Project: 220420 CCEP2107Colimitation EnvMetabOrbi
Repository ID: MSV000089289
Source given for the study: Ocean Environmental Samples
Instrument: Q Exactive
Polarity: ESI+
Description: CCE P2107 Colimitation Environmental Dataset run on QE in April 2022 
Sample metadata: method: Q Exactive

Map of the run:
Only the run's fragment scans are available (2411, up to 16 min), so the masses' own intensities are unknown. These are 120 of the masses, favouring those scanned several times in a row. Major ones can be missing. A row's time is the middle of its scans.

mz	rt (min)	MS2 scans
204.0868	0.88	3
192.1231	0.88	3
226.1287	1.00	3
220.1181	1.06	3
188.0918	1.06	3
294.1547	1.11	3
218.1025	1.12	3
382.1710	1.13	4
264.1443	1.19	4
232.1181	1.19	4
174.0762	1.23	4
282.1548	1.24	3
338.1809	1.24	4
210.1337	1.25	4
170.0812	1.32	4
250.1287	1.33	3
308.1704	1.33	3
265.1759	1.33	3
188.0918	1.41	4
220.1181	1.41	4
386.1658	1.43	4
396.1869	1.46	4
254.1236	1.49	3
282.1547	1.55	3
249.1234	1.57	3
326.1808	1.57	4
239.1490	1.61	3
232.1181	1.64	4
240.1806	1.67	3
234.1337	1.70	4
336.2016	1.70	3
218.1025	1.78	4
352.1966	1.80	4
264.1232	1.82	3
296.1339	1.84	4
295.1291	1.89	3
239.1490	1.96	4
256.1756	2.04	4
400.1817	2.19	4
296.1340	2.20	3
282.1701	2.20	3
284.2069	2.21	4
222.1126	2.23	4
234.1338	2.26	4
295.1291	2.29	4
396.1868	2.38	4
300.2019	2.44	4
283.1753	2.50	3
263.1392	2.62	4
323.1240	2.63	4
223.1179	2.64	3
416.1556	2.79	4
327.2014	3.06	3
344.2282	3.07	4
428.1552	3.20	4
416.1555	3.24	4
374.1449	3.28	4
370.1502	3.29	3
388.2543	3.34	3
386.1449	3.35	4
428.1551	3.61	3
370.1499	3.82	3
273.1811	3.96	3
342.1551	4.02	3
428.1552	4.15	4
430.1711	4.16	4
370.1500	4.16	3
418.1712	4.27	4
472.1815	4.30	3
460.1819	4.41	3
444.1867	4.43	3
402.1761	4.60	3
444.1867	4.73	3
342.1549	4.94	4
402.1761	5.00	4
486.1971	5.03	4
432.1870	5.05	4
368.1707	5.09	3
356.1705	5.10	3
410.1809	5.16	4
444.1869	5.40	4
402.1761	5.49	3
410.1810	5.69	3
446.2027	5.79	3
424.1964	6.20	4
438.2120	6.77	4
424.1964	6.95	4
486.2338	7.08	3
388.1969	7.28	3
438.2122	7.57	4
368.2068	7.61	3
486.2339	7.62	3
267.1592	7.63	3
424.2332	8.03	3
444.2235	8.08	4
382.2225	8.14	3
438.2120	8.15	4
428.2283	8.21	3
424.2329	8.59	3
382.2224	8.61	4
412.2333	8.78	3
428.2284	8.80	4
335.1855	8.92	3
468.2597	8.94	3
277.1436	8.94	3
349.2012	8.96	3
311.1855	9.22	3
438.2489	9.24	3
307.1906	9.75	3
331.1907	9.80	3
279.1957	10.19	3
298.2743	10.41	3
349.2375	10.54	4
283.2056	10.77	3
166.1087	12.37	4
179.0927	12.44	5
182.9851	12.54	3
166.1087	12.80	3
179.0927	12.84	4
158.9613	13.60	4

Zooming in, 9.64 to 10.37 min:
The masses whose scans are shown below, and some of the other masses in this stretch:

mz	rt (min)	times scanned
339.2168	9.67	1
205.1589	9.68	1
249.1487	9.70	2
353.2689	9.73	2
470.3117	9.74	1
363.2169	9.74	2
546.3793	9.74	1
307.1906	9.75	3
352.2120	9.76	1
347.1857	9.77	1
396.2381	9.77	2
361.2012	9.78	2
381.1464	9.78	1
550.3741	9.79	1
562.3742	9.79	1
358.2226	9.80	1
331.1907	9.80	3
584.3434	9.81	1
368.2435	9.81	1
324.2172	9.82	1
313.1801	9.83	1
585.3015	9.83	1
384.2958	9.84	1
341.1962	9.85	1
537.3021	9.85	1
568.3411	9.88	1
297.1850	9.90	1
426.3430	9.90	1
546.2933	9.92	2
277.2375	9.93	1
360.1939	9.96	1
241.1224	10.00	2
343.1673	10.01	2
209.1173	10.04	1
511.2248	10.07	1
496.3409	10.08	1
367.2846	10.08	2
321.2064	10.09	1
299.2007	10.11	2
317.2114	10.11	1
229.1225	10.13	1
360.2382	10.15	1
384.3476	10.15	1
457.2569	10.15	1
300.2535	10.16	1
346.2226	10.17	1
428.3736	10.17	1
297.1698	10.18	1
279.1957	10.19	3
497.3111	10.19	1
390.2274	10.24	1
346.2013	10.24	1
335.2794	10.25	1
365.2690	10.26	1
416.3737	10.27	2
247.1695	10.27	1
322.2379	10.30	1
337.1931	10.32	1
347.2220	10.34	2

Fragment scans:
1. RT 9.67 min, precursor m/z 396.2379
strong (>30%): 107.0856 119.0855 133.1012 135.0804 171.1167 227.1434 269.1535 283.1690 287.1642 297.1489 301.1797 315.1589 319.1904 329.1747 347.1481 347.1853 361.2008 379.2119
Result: C21H34NO6+; most likely C21H30O6 as [M+NH4]+. No structure assigned.
Annotated peaks:
- m/z 379.2119 C21H31O6+ (loss of NH3)
- m/z 361.2008 C21H29O5+ (loss of H2O + NH3)
- m/z 347.1853 C20H27O5+
- m/z 329.1747 C20H25O4+
- m/z 319.1904 C19H27O4+ (loss of C2H7NO2)
- m/z 315.1589 C19H23O4+
- m/z 301.1797 C19H25O3+
- m/z 297.1489 C19H21O3+
- m/z 287.1642 C18H23O3+
- m/z 283.1690 C19H23O2+
- m/z 269.1535 C18H21O2+
- m/z 171.1167 C13H15+
- m/z 135.0804 C9H11O+
- m/z 133.1012 C10H13+
- m/z 119.0855 C9H11+
- m/z 107.0856 C8H11+

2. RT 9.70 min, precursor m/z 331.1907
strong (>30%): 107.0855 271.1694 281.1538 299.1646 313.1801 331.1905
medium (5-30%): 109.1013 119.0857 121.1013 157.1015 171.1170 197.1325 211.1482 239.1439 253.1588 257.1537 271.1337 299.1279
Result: The ion is C20H27O4+.
Annotated peaks:
- m/z 331.1905 C20H27O4+ precursor
- m/z 313.1801 C20H25O3+ (loss of H2O)
- m/z 299.1646 C19H23O3+ (loss of CH4O)
- m/z 281.1538 C19H21O2+
- m/z 271.1694 C18H23O2+ (loss of C2H4O2)
- m/z 271.1337 C17H19O3+ (loss of C3H8O)
- m/z 257.1537 C17H21O2+ (loss of C3H6O2)
- m/z 253.1588 C18H21O+ (loss of C2H6O3)
- m/z 239.1439 C17H19O+ (loss of C3H8O3)
- m/z 211.1482 C16H19+ (loss of C4H8O4)
- m/z 197.1325 C15H17+ (loss of C5H10O4)
- m/z 171.1170 C13H15+ (loss of C7H12O4)
- m/z 157.1015 C12H13+ (loss of C8H14O4)
- m/z 121.1013 C9H13+
- m/z 119.0857 C9H11+
- m/z 109.1013 C8H13+
- m/z 107.0855 C8H11+

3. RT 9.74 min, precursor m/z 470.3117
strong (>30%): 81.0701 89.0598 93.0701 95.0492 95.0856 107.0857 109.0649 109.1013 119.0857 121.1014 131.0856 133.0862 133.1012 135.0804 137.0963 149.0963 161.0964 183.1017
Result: Tentative composition C25H44NO7+.
Annotated peaks:
- m/z 183.1017 C10H15O3+
- m/z 161.0964 C11H13O+
- m/z 149.0963 C10H13O+
- m/z 137.0963 C9H13O+
- m/z 135.0804 C9H11O+
- m/z 133.1012 C10H13+
- m/z 131.0856 C10H11+
- m/z 121.1014 C9H13+
- m/z 119.0857 C9H11+
- m/z 109.1013 C8H13+
- m/z 109.0649 C7H9O+
- m/z 107.0857 C8H11+
- m/z 95.0856 C7H11+
- m/z 95.0492 C6H7O+
- m/z 93.0701 C7H9+
- m/z 81.0701 C6H9+

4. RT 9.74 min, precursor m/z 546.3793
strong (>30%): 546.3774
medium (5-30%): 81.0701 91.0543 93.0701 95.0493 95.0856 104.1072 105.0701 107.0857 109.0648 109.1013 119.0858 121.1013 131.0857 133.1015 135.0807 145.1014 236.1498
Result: The ion is C32H52NO6+.
Annotated peaks:
- m/z 546.3774 C32H52NO6+ precursor
- m/z 236.1498 C10H22NO5+
- m/z 145.1014 C11H13+
- m/z 135.0807 C9H11O+
- m/z 133.1015 C10H13+
- m/z 131.0857 C10H11+
- m/z 121.1013 C9H13+
- m/z 119.0858 C9H11+
- m/z 109.1013 C8H13+
- m/z 109.0648 C7H9O+
- m/z 107.0857 C8H11+
- m/z 105.0701 C8H9+
- m/z 104.1072 C5H14NO+
- m/z 95.0856 C7H11+
- m/z 95.0493 C6H7O+
- m/z 93.0701 C7H9+
- m/z 91.0543 C7H7+
- m/z 81.0701 C6H9+

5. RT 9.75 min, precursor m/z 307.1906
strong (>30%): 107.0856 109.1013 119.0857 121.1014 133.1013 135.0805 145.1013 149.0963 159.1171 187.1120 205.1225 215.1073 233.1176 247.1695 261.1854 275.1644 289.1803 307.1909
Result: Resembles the [M+H]+ spectrum of Damsin (C=C1C(=O)OC2C1CCC(C)C1CCC(=O)C12C, m/z 249.1485); the precursor differs by +C3H6O. Likely C18H26O4, observed as [M+H]+. The scaffold is a hypothesis.
Annotated peaks:
- m/z 307.1909 C18H27O4+ precursor
- m/z 289.1803 C18H25O3+ (loss of H2O)
- m/z 261.1854 C17H25O2+ (loss of CH2O2)
- m/z 247.1695 C16H23O2+ (loss of C2H4O2)
- m/z 233.1176 C14H17O3+ (loss of C4H10O)
- m/z 205.1225 C13H17O2+ (loss of C5H10O2)
- m/z 187.1120 C13H15O+ (loss of C5H12O3)
- m/z 159.1171 C12H15+ (loss of C6H12O4)
- m/z 149.0963 C10H13O+ (loss of C8H14O3)
- m/z 145.1013 C11H13+ (loss of C7H14O4)
- m/z 135.0805 C9H11O+ (loss of C9H16O3)
- m/z 133.1013 C10H13+ (loss of C8H14O4)
- m/z 121.1014 C9H13+ (loss of C9H14O4)
- m/z 119.0857 C9H11+ (loss of C9H16O4)
- m/z 107.0856 C8H11+

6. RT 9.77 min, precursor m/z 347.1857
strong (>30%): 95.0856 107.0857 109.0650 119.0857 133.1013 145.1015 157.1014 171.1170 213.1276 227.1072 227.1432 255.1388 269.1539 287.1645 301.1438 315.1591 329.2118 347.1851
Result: The ion is C20H27O5+.
Annotated peaks:
- m/z 347.1851 C20H27O5+ precursor
- m/z 315.1591 C19H23O4+ (loss of CH4O)
- m/z 301.1438 C18H21O4+ (loss of C2H6O)
- m/z 287.1645 C18H23O3+ (loss of C2H4O2)
- m/z 269.1539 C18H21O2+ (loss of C2H6O3)
- m/z 255.1388 C17H19O2+ (loss of C3H8O3)
- m/z 227.1432 C16H19O+ (loss of C4H8O4)
- m/z 227.1072 C15H15O2+ (loss of C5H12O3)
- m/z 213.1276 C15H17O+ (loss of C5H10O4)
- m/z 171.1170 C13H15+ (loss of C7H12O5)
- m/z 157.1014 C12H13+ (loss of C8H14O5)
- m/z 145.1015 C11H13+
- m/z 133.1013 C10H13+
- m/z 119.0857 C9H11+
- m/z 109.0650 C7H9O+
- m/z 107.0857 C8H11+
- m/z 95.0856 C7H11+

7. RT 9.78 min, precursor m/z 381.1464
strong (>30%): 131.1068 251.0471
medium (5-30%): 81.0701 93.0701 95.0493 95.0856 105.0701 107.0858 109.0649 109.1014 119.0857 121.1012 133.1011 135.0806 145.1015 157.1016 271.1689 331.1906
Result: Low-mass fragments fit 157.1016 C12H13+, 145.1015 C11H13+, 135.0806 C9H11O+, 133.1011 C10H13+, 131.1068 C7H15O2+, 121.1012 C9H13+, 119.0857 C9H11+, 109.1014 C8H13+, 109.0649 C7H9O+, 107.0858 C8H11+, 105.0701 C8H9+, 95.0856 C7H11+, 95.0493 C6H7O+, 93.0701 C7H9+, 81.0701 C6H9+. Ranked ion formulas (unconfirmed): C19H26O6P+ 0.19.

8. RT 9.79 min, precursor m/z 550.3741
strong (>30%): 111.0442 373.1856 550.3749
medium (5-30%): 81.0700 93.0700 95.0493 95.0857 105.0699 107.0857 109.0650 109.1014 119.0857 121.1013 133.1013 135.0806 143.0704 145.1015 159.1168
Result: Tentative composition C31H52NO7+. This scan alone may not settle the call.
Annotated peaks:
- m/z 550.3749 C31H52NO7+ precursor
- m/z 159.1168 C12H15+
- m/z 145.1015 C11H13+
- m/z 143.0704 C7H11O3+
- m/z 135.0806 C9H11O+
- m/z 133.1013 C10H13+
- m/z 121.1013 C9H13+
- m/z 119.0857 C9H11+
- m/z 111.0442 C6H7O2+
- m/z 109.1014 C8H13+
- m/z 109.0650 C7H9O+
- m/z 107.0857 C8H11+
- m/z 105.0699 C8H9+
- m/z 95.0857 C7H11+
- m/z 95.0493 C6H7O+
- m/z 93.0700 C7H9+
- m/z 81.0700 C6H9+

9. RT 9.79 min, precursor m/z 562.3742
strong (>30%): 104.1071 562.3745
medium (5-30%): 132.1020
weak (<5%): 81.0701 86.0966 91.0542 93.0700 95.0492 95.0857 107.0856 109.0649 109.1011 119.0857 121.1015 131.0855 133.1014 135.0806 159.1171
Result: [M+H]+ of C32H51NO7; a weak lead is LDGCC 22:6, CCC=CCC=CCC=CCC=CCC=CCC=CCCC(=O)OCC(O)COC(OCC[N+](C)(C)C)C(=O)[O-] or something close to it.
Annotated peaks:
- m/z 562.3745 C32H52NO7+ precursor
- m/z 132.1020 C6H14NO2+
- m/z 104.1071 C5H14NO+

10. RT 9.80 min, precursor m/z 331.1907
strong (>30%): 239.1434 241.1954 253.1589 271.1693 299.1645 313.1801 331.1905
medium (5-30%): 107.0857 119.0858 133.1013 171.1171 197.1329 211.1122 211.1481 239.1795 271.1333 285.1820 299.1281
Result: The ion is C20H27O4+.
Annotated peaks:
- m/z 331.1905 C20H27O4+ precursor
- m/z 313.1801 C20H25O3+ (loss of H2O)
- m/z 299.1645 C19H23O3+ (loss of CH4O)
- m/z 271.1693 C18H23O2+ (loss of C2H4O2)
- m/z 271.1333 C17H19O3+ (loss of C3H8O)
- m/z 253.1589 C18H21O+ (loss of C2H6O3)
- m/z 241.1954 C18H25+ (loss of C2H2O4)
- m/z 239.1795 C18H23+ (loss of C2H4O4)
- m/z 239.1434 C17H19O+ (loss of C3H8O3)
- m/z 211.1481 C16H19+ (loss of C4H8O4)
- m/z 211.1122 C15H15O+ (loss of C5H12O3)
- m/z 197.1329 C15H17+ (loss of C5H10O4)
- m/z 171.1171 C13H15+ (loss of C7H12O4)
- m/z 133.1013 C10H13+ (loss of C10H14O4)
- m/z 119.0858 C9H11+
- m/z 107.0857 C8H11+

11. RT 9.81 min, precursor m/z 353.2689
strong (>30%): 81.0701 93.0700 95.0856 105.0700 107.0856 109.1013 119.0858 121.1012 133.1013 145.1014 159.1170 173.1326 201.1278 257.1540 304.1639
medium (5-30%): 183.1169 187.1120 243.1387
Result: C21H37O4+; most likely C21H36O4 as [M+H]+. No structure assigned.
Annotated peaks:
- m/z 187.1120 C13H15O+
- m/z 183.1169 C14H15+
- m/z 173.1326 C13H17+
- m/z 159.1170 C12H15+
- m/z 145.1014 C11H13+
- m/z 133.1013 C10H13+
- m/z 121.1012 C9H13+
- m/z 119.0858 C9H11+
- m/z 109.1013 C8H13+
- m/z 107.0856 C8H11+
- m/z 105.0700 C8H9+
- m/z 95.0856 C7H11+
- m/z 93.0700 C7H9+
- m/z 81.0701 C6H9+

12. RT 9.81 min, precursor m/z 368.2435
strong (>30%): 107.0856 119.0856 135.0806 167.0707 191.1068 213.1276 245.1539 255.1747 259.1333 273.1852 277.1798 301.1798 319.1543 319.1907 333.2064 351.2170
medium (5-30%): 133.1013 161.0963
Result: C20H34NO5+; most likely C20H30O5 as [M+NH4]+. No structure assigned.
Annotated peaks:
- m/z 351.2170 C20H31O5+ (loss of NH3)
- m/z 333.2064 C20H29O4+ (loss of H2O + NH3)
- m/z 319.1907 C19H27O4+
- m/z 301.1798 C19H25O3+
- m/z 277.1798 C17H25O3+ (loss of C3H9NO2)
- m/z 273.1852 C18H25O2+
- m/z 255.1747 C18H23O+
- m/z 191.1068 C12H15O2+ (loss of C8H19NO3)
- m/z 167.0707 C9H11O3+
- m/z 161.0963 C11H13O+
- m/z 135.0806 C9H11O+
- m/z 133.1013 C10H13+
- m/z 119.0856 C9H11+
- m/z 107.0856 C8H11+

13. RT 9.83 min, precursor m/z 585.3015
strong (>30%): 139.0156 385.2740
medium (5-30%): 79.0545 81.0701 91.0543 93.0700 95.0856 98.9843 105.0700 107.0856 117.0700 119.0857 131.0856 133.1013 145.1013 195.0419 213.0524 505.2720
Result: Low-mass fragments fit 145.1013 C11H13+, 133.1013 C10H13+, 131.0856 C10H11+, 119.0857 C9H11+, 117.0700 C9H9+, 107.0856 C8H11+, 105.0700 C8H9+, 95.0856 C7H11+, 93.0700 C7H9+, 91.0543 C7H7+, 81.0701 C6H9+, 79.0545 C6H7+. Ranked ion formulas (unconfirmed): C26H50O12P+ 0.12.

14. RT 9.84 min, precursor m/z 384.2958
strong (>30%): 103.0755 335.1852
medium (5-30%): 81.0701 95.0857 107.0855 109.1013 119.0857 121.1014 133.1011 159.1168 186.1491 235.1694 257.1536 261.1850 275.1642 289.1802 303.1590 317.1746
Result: Low-mass fragments fit 159.1168 C12H15+, 133.1011 C10H13+, 121.1014 C9H13+, 119.0857 C9H11+, 109.1013 C8H13+, 107.0855 C8H11+, 103.0755 C5H11O2+, 95.0857 C7H11+, 81.0701 C6H9+.

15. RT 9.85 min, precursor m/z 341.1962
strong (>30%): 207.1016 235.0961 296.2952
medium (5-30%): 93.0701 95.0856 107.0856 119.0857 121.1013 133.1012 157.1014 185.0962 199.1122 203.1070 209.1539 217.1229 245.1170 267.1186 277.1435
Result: Tentative composition C18H29O6+. Another ion of the same compound would help confirm this.
Annotated peaks:
- m/z 277.1435 C16H21O4+
- m/z 245.1170 C15H17O3+
- m/z 209.1539 C13H21O2+ (loss of C5H8O4)
- m/z 207.1016 C12H15O3+ (loss of C6H14O3)
- m/z 185.0962 C13H13O+
- m/z 157.1014 C12H13+
- m/z 133.1012 C10H13+
- m/z 121.1013 C9H13+
- m/z 119.0857 C9H11+
- m/z 107.0856 C8H11+
- m/z 95.0856 C7H11+
- m/z 93.0701 C7H9+

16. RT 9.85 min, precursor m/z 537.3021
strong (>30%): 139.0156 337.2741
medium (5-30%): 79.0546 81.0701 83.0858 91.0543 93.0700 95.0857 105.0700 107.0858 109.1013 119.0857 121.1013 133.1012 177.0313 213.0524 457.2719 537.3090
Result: Low-mass fragments fit 133.1012 C10H13+, 121.1013 C9H13+, 119.0857 C9H11+, 109.1013 C8H13+, 107.0858 C8H11+, 105.0700 C8H9+, 95.0857 C7H11+, 93.0700 C7H9+, 91.0543 C7H7+, 83.0858 C6H11+, 81.0701 C6H9+, 79.0546 C6H7+.

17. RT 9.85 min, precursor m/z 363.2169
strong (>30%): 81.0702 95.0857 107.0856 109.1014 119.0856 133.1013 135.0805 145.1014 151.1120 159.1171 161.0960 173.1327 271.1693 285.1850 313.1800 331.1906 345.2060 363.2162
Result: C21H31O5+; most likely C21H30O5 as [M+H]+. No structure assigned.
Annotated peaks:
- m/z 363.2162 C21H31O5+ precursor
- m/z 345.2060 C21H29O4+ (loss of H2O)
- m/z 331.1906 C20H27O4+ (loss of CH4O)
- m/z 313.1800 C20H25O3+
- m/z 285.1850 C19H25O2+ (loss of C2H6O3)
- m/z 271.1693 C18H23O2+ (loss of C3H8O3)
- m/z 173.1327 C13H17+ (loss of C8H14O5)
- m/z 161.0960 C11H13O+
- m/z 159.1171 C12H15+
- m/z 151.1120 C10H15O+
- m/z 145.1014 C11H13+
- m/z 135.0805 C9H11O+
- m/z 133.1013 C10H13+
- m/z 119.0856 C9H11+
- m/z 109.1014 C8H13+
- m/z 107.0856 C8H11+
- m/z 95.0857 C7H11+
- m/z 81.0702 C6H9+

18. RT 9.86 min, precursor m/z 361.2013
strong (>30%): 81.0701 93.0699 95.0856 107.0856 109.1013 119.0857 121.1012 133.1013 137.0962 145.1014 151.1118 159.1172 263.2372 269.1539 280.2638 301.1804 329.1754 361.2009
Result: The ion is C21H29O5+.
Annotated peaks:
- m/z 361.2009 C21H29O5+ precursor
- m/z 329.1754 C20H25O4+ (loss of CH4O)
- m/z 301.1804 C19H25O3+ (loss of C2H4O2)
- m/z 269.1539 C18H21O2+ (loss of C3H8O3)
- m/z 159.1172 C12H15+
- m/z 151.1118 C10H15O+
- m/z 145.1014 C11H13+
- m/z 137.0962 C9H13O+
- m/z 133.1013 C10H13+
- m/z 121.1012 C9H13+
- m/z 119.0857 C9H11+
- m/z 109.1013 C8H13+
- m/z 107.0856 C8H11+
- m/z 95.0856 C7H11+
- m/z 93.0699 C7H9+
- m/z 81.0701 C6H9+

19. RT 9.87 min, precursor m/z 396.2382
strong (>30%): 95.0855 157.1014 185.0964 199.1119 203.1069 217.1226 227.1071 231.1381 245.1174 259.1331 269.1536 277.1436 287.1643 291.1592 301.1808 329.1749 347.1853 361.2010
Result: C21H34NO6+; most likely C21H30O6 as [M+NH4]+. No structure assigned.
Annotated peaks:
- m/z 361.2010 C21H29O5+ (loss of H2O + NH3)
- m/z 347.1853 C20H27O5+
- m/z 329.1749 C20H25O4+
- m/z 301.1808 C19H25O3+
- m/z 291.1592 C17H23O4+ (loss of C4H11NO2)
- m/z 287.1643 C18H23O3+
- m/z 277.1436 C16H21O4+ (loss of C5H13NO2)
- m/z 269.1536 C18H21O2+
- m/z 231.1381 C15H19O2+ (loss of C6H15NO4)
- m/z 217.1226 C14H17O2+ (loss of C7H17NO4)
- m/z 203.1069 C13H15O2+ (loss of C8H19NO4)
- m/z 199.1119 C14H15O+
- m/z 185.0964 C13H13O+
- m/z 157.1014 C12H13+
- m/z 95.0855 C7H11+

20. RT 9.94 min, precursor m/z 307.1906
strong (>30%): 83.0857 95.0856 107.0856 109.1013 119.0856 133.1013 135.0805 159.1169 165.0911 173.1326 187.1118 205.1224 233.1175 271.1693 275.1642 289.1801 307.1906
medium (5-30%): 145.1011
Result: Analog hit: Damsin | C=C1C(=O)OC2C1CCC(C)C1CCC(=O)C12C | [M+H]+ | delta +58.0419 | +C3H6O. Formula C18H26O4, [M+H]+. The link is tentative.
Annotated peaks:
- m/z 307.1906 C18H27O4+ precursor
- m/z 289.1801 C18H25O3+ (loss of H2O)
- m/z 271.1693 C18H23O2+ (loss of 2 H2O)
- m/z 233.1175 C14H17O3+ (loss of C4H10O)
- m/z 205.1224 C13H17O2+ (loss of C5H10O2)
- m/z 187.1118 C13H15O+ (loss of C5H12O3)
- m/z 159.1169 C12H15+ (loss of C6H12O4)
- m/z 145.1011 C11H13+ (loss of C7H14O4)
- m/z 135.0805 C9H11O+ (loss of C9H16O3)
- m/z 133.1013 C10H13+ (loss of C8H14O4)
- m/z 119.0856 C9H11+ (loss of C9H16O4)
- m/z 107.0856 C8H11+
- m/z 95.0856 C7H11+

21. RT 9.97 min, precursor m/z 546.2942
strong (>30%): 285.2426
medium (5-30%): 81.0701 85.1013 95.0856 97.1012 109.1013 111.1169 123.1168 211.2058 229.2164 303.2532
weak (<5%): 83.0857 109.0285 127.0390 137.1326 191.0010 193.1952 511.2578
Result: A weak lead: SQMG 14:0, C23H44O11S, [M+NH4]+.
Annotated peaks:
- m/z 303.2532 C17H35O4+
- m/z 285.2426 C17H33O3+
- m/z 229.2164 C14H29O2+
- m/z 211.2058 C14H27O+
- m/z 123.1168 C9H15+
- m/z 111.1169 C8H15+
- m/z 109.1013 C8H13+
- m/z 97.1012 C7H13+
- m/z 95.0856 C7H11+
- m/z 85.1013 C6H13+
- m/z 81.0701 C6H9+

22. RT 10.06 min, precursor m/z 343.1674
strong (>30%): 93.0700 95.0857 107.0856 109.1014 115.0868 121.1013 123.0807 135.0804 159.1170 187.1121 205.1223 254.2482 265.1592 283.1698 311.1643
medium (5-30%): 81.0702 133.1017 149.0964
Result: Tentative composition C18H28ClO4+. Another ion of the same compound would help confirm this.
Annotated peaks:
- m/z 205.1223 C13H17O2+ (loss of C5H11ClO2)
- m/z 187.1121 C13H15O+
- m/z 159.1170 C12H15+ (loss of C6H13ClO4)
- m/z 149.0964 C10H13O+ (loss of C8H15ClO3)
- m/z 135.0804 C9H11O+
- m/z 133.1017 C10H13+
- m/z 123.0807 C8H11O+
- m/z 121.1013 C9H13+
- m/z 109.1014 C8H13+
- m/z 107.0856 C8H11+
- m/z 95.0857 C7H11+
- m/z 93.0700 C7H9+
- m/z 81.0702 C6H9+

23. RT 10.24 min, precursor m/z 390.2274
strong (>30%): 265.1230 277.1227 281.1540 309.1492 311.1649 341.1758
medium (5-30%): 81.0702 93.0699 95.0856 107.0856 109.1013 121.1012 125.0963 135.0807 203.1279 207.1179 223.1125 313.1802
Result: Tentative composition C22H32NO5+.
Annotated peaks:
- m/z 341.1758 C21H25O4+
- m/z 313.1802 C20H25O3+ (loss of C2H7NO2)
- m/z 311.1649 C20H23O3+
- m/z 309.1492 C20H21O3+
- m/z 281.1540 C19H21O2+
- m/z 277.1227 C19H17O2+
- m/z 207.1179 C16H15+
- m/z 203.1279 C10H19O4+ (loss of C12H13NO)
- m/z 135.0807 C9H11O+
- m/z 125.0963 C8H13O+
- m/z 121.1012 C9H13+
- m/z 109.1013 C8H13+
- m/z 107.0856 C8H11+
- m/z 95.0856 C7H11+
- m/z 93.0699 C7H9+
- m/z 81.0702 C6H9+

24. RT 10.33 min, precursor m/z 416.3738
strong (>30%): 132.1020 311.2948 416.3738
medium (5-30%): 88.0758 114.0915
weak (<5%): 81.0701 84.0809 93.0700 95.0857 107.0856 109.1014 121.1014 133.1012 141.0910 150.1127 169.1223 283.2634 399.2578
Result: [M+H]+ of C24H49NO4; a weak lead is CCCCCCCCCCCCCCCCCC(=O)OCCN(CCO)CCO or something close to it. Class: Fatty Acyls.
Annotated peaks:
- m/z 416.3738 C24H50NO4+ precursor
- m/z 311.2948 C20H39O2+ (loss of C4H11NO2)
- m/z 283.2634 C18H35O2+ (loss of C6H15NO2)
- m/z 132.1020 C6H14NO2+
- m/z 114.0915 C6H12NO+
- m/z 88.0758 C4H10NO+

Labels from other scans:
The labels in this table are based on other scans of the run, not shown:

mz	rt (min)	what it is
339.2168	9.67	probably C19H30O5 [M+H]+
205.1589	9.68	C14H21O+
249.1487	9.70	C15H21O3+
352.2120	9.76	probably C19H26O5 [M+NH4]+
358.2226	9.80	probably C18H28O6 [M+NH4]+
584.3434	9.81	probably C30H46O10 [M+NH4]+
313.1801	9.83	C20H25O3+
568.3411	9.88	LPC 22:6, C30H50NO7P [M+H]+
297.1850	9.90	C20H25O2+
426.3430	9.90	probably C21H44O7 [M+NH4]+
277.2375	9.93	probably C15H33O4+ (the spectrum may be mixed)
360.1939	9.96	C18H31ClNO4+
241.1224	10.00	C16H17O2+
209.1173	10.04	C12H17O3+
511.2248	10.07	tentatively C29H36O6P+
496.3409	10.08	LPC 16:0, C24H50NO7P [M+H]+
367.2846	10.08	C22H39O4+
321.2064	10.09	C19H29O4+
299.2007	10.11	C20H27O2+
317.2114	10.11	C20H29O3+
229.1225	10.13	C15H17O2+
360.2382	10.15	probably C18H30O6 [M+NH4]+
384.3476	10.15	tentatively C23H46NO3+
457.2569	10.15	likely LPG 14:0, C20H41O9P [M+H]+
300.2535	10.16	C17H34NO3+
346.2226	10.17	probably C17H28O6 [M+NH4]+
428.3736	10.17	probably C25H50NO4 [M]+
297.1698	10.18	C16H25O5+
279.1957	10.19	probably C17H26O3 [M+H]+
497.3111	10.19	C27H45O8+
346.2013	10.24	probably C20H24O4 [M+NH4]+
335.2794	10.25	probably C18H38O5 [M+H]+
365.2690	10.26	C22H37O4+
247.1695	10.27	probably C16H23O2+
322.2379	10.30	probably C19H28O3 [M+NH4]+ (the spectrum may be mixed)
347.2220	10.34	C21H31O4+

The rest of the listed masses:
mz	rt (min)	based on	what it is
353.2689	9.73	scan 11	probably C21H36O4 [M+H]+
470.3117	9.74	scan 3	tentatively C25H44NO7+
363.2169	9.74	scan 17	probably C21H30O5 [M+H]+
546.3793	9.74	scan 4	C32H52NO6+
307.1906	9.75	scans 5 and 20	probably C18H26O4 [M+H]+
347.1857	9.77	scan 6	C20H27O5+
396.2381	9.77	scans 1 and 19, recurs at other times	probably C21H30O6 [M+NH4]+ (perhaps background, or a peak's tail)
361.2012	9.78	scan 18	C21H29O5+
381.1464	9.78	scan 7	unlabelled
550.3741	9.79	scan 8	tentatively C31H52NO7+
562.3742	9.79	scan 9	tentatively LDGCC 22:6 or an isomer, C32H51NO7 [M+H]+
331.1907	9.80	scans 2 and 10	C20H27O4+
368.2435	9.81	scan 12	probably C20H30O5 [M+NH4]+
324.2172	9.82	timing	probably [M+NH4]+ of the molecule that gives 307.1906 (C18H26O4)
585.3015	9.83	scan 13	unlabelled
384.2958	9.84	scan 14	unlabelled
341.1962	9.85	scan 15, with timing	probably [M+H]+ of the molecule that gives 358.2226 (C18H28O6)
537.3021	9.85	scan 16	unlabelled
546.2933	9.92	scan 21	tentatively SQMG 14:0, C23H44O11S [M+NH4]+
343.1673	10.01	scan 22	tentatively C18H28ClO4+
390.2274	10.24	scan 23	tentatively C22H32NO5+
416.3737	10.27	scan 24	tentatively CCCCCCCCCCCCCCCCCC(=O)OCCN(CCO)CCO or an isomer, C24H49NO4 [M+H]+, usually a lab contaminant
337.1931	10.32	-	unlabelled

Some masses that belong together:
- At 9.75 min, 2 masses probably come from one molecule, C18H26O4: 307.1906 [M+H]+ and 324.2172 [M+NH4]+.
- At 9.80 min, 2 masses probably come from one molecule, C18H28O6: 358.2226 [M+NH4]+ and 341.1962 [M+H]+.